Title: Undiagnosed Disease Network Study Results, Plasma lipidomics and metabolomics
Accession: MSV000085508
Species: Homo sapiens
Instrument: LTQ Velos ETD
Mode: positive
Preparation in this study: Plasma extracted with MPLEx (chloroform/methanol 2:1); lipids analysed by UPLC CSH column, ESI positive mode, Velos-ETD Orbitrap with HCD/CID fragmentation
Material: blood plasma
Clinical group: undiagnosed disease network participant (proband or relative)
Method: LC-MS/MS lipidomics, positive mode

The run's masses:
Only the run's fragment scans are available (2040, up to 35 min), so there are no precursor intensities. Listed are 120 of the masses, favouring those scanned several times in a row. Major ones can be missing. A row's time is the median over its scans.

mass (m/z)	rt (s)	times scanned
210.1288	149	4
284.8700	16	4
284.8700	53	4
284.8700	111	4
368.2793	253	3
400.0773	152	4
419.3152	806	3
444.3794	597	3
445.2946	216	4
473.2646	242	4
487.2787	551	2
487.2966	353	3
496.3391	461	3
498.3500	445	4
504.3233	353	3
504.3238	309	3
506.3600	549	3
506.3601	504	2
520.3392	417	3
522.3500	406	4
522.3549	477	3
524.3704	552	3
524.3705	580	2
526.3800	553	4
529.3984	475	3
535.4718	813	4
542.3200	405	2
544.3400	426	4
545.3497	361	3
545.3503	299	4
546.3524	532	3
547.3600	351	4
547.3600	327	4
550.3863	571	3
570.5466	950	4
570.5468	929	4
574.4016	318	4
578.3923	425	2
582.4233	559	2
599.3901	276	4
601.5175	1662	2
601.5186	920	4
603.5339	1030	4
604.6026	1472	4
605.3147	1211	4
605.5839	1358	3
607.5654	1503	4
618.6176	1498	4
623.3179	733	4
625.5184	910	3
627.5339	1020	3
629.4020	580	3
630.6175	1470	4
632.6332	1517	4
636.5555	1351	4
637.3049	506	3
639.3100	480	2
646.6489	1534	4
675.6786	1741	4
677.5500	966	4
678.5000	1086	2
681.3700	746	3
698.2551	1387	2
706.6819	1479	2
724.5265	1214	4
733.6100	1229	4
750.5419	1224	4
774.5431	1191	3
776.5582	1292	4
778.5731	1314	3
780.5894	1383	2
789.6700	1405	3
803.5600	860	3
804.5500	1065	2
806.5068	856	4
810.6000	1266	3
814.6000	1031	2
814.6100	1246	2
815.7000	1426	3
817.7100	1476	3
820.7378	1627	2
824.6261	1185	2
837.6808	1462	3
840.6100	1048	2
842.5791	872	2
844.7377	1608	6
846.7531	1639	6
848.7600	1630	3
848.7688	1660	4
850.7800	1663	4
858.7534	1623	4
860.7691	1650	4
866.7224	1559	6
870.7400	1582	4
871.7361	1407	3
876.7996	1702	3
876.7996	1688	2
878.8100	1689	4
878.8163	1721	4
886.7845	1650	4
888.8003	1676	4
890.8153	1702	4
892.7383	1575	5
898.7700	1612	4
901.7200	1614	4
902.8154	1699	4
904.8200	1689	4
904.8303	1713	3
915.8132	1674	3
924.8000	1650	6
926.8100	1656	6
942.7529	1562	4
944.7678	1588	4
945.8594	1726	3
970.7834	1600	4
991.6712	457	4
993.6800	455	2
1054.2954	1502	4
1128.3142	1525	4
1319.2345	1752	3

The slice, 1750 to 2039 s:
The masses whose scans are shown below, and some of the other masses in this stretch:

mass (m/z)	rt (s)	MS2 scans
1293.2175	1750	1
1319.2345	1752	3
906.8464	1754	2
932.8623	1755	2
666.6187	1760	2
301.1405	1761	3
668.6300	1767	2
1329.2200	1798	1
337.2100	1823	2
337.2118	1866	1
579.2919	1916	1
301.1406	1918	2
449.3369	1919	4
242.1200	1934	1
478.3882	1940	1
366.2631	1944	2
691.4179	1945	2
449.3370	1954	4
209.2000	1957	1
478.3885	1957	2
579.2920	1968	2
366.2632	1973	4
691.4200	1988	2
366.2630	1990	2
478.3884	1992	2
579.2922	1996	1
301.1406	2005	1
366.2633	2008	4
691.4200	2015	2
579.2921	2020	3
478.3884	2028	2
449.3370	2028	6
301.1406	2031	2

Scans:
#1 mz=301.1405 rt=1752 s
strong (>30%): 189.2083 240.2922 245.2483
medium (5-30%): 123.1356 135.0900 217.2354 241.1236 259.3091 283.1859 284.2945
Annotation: Ion formula probably C16H22NaO4+. This scan alone may not settle the call. Much of the strong signal is not assigned to this ion.

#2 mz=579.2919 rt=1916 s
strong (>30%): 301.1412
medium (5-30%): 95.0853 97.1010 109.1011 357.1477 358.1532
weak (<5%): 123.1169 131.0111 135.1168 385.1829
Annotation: Ion formula probably C32H44NaO8+.
Peaks: 95.0853 = C7H11+; 97.1010 = C7H13+; 109.1011 = C8H13+; 123.1169 = C9H15+; 135.1168 = C10H15+; 301.1412 = C16H22NaO4+; 385.1829 = C17H30NaO8+

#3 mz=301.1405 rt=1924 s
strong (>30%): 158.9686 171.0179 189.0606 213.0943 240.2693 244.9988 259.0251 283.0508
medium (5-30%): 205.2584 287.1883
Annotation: Ion formula probably C16H22NaO4+. This scan alone may not settle the call. Much of the strong signal is not assigned to this ion.

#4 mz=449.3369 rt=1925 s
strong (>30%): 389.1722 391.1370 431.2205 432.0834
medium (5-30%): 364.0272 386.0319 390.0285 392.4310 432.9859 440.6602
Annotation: Ion formula probably C26H45N2O4+. This scan alone may not settle the call. Much of the strong signal is not assigned to this ion.

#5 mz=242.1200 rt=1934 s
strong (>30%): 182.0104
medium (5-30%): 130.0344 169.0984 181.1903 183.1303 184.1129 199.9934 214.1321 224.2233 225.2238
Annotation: Ion formula probably C12H20NO2S+. This scan alone may not settle the call. Much of the strong signal is not assigned to this ion.

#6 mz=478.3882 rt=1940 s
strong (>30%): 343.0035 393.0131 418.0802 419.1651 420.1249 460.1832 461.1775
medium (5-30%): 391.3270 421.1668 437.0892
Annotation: Ion formula probably C29H52NO4+. This scan alone may not settle the call. Much of the strong signal is not assigned to this ion.

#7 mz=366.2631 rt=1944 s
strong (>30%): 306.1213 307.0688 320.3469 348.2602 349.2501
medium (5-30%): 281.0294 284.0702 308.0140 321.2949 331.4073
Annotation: Ion formula probably C21H36NO4+. This scan alone may not settle the call. Much of the strong signal is not assigned to this ion.

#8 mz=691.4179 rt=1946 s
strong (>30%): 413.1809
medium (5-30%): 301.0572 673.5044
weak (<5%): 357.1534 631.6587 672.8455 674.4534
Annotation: Ion formula probably C40H60NaO8+. This scan alone may not settle the call. Much of the strong signal is not assigned to this ion.

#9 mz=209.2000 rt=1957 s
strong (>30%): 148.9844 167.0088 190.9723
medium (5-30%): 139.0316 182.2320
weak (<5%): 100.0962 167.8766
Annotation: Likely siloxane background ion. This scan alone may not settle the call.

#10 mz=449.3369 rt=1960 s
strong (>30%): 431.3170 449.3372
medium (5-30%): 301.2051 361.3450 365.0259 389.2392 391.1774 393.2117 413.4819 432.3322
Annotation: Ion formula probably C26H45N2O4+. This scan alone may not settle the call. Much of the strong signal is not assigned to this ion.

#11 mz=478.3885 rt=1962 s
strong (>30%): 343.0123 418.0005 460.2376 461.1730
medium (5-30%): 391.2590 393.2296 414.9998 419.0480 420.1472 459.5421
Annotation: Ion formula probably C29H52NO4+. Much of the strong signal is not assigned to this ion.

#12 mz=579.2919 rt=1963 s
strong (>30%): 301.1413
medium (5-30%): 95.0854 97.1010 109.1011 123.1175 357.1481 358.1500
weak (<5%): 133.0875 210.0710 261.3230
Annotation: Likely formula C16H22O4 ([2M+Na]+, ion C32H44NaO8+). This ion alone may not settle the call.
Peaks: 95.0854 = C7H11+; 97.1010 = C7H13+; 109.1011 = C8H13+; 123.1175 = C9H15+; 301.1413 = C16H22NaO4+

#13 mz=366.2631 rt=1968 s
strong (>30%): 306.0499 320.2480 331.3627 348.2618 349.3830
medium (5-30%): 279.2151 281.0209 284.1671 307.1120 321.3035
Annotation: Ion formula probably C21H36NO4+. This scan alone may not settle the call. Much of the strong signal is not assigned to this ion.

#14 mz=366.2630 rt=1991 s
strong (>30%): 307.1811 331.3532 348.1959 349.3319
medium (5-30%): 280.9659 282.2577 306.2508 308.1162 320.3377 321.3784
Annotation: Ion formula probably C21H36NO4+. This scan alone may not settle the call. Much of the strong signal is not assigned to this ion.

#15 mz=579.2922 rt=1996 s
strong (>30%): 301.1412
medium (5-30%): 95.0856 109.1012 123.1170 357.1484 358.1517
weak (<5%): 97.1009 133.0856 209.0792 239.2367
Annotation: Ion formula probably C32H44NaO8+.
Peaks: 95.0856 = C7H11+; 97.1009 = C7H13+; 109.1012 = C8H13+; 123.1170 = C9H15+; 301.1412 = C16H22NaO4+

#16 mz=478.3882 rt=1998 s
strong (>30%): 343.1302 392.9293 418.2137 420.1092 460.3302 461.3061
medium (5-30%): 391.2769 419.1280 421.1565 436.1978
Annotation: Ion formula probably C29H52NO4+. This scan alone may not settle the call. Much of the strong signal is not assigned to this ion.

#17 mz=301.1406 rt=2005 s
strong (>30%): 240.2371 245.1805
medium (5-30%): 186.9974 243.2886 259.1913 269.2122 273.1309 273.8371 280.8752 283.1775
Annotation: Ion formula probably C16H22NaO4+. This scan alone may not settle the call. Much of the strong signal is not assigned to this ion.

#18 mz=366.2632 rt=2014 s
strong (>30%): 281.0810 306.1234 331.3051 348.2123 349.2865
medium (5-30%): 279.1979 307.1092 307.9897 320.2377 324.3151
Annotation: Ion formula probably C21H36NO4+. This scan alone may not settle the call. Much of the strong signal is not assigned to this ion.

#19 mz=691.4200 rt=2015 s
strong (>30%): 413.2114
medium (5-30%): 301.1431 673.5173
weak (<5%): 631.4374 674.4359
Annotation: Candidate ion formulas, none certain: C42H59O8+ 0.49.

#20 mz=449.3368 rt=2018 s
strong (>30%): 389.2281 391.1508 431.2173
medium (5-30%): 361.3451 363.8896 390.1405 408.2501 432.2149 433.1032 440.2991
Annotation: Ion formula probably C26H45N2O4+. This scan alone may not settle the call. Much of the strong signal is not assigned to this ion.

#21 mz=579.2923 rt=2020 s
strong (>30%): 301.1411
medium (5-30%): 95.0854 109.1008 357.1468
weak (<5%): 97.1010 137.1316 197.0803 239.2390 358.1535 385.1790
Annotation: Ion formula probably C32H44NaO8+.
Peaks: 95.0854 = C7H11+; 97.1010 = C7H13+; 109.1008 = C8H13+; 301.1411 = C16H22NaO4+; 357.1468 = C22H22NaO3+

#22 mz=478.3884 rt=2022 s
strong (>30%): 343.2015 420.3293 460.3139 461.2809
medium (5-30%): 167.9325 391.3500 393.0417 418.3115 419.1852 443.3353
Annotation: Ion formula probably C29H52NO4+. Much of the strong signal is not assigned to this ion.

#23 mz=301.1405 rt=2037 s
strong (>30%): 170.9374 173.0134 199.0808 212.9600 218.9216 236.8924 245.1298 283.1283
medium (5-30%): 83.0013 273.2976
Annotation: Ion formula probably C16H22NaO4+. This scan alone may not settle the call. Much of the strong signal is not assigned to this ion.

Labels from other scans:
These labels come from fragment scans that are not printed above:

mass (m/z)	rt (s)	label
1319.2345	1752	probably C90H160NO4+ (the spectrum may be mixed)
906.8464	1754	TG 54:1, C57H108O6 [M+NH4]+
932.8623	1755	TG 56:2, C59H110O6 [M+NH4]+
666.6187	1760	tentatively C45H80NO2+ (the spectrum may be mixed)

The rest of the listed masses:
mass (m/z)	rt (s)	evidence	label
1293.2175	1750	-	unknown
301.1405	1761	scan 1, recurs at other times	tentatively C16H22NaO4+ (the spectrum may be mixed) (perhaps background, or a peak's tail)
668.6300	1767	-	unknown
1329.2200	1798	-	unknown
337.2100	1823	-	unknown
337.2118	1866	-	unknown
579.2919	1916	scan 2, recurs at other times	tentatively C32H44NaO8+ (perhaps background, or a peak's tail)
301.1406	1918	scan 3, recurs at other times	tentatively C16H22NaO4+ (the spectrum may be mixed) (perhaps background, or a peak's tail)
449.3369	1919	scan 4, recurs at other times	tentatively C26H45N2O4+ (the spectrum may be mixed) (perhaps background, or a peak's tail)
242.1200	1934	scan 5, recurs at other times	tentatively C12H20NO2S+ (the spectrum may be mixed) (perhaps background, or a peak's tail)
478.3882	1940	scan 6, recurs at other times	tentatively C29H52NO4+ (the spectrum may be mixed) (perhaps background, or a peak's tail)
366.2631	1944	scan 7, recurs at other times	tentatively C21H36NO4+ (the spectrum may be mixed) (perhaps background, or a peak's tail)
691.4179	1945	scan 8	tentatively C40H60NaO8+ (the spectrum may be mixed)
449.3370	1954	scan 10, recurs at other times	tentatively C26H45N2O4+ (the spectrum may be mixed) (perhaps background, or a peak's tail)
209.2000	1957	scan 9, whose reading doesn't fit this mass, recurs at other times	unknown (perhaps background, or a peak's tail)
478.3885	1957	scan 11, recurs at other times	tentatively C29H52NO4+ (the spectrum may be mixed) (perhaps background, or a peak's tail)
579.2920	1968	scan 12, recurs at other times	probably C16H22O4 [2M+Na]+ (perhaps background, or a peak's tail)
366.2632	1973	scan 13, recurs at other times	tentatively C21H36NO4+ (the spectrum may be mixed) (perhaps background, or a peak's tail)
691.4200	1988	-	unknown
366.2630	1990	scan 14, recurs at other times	tentatively C21H36NO4+ (the spectrum may be mixed) (perhaps background, or a peak's tail)
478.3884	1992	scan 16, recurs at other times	tentatively C29H52NO4+ (the spectrum may be mixed) (perhaps background, or a peak's tail)
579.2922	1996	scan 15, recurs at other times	tentatively C32H44NaO8+ (perhaps background, or a peak's tail)
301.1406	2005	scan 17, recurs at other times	tentatively C16H22NaO4+ (the spectrum may be mixed) (perhaps background, or a peak's tail)
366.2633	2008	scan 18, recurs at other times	tentatively C21H36NO4+ (the spectrum may be mixed) (perhaps background, or a peak's tail)
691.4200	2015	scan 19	unknown
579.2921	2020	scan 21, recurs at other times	tentatively C32H44NaO8+ (perhaps background, or a peak's tail)
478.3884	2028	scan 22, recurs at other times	tentatively C29H52NO4+ (the spectrum may be mixed) (perhaps background, or a peak's tail)
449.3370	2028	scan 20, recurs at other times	tentatively C26H45N2O4+ (the spectrum may be mixed) (perhaps background, or a peak's tail)
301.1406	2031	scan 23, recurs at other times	tentatively C16H22NaO4+ (the spectrum may be mixed) (perhaps background, or a peak's tail)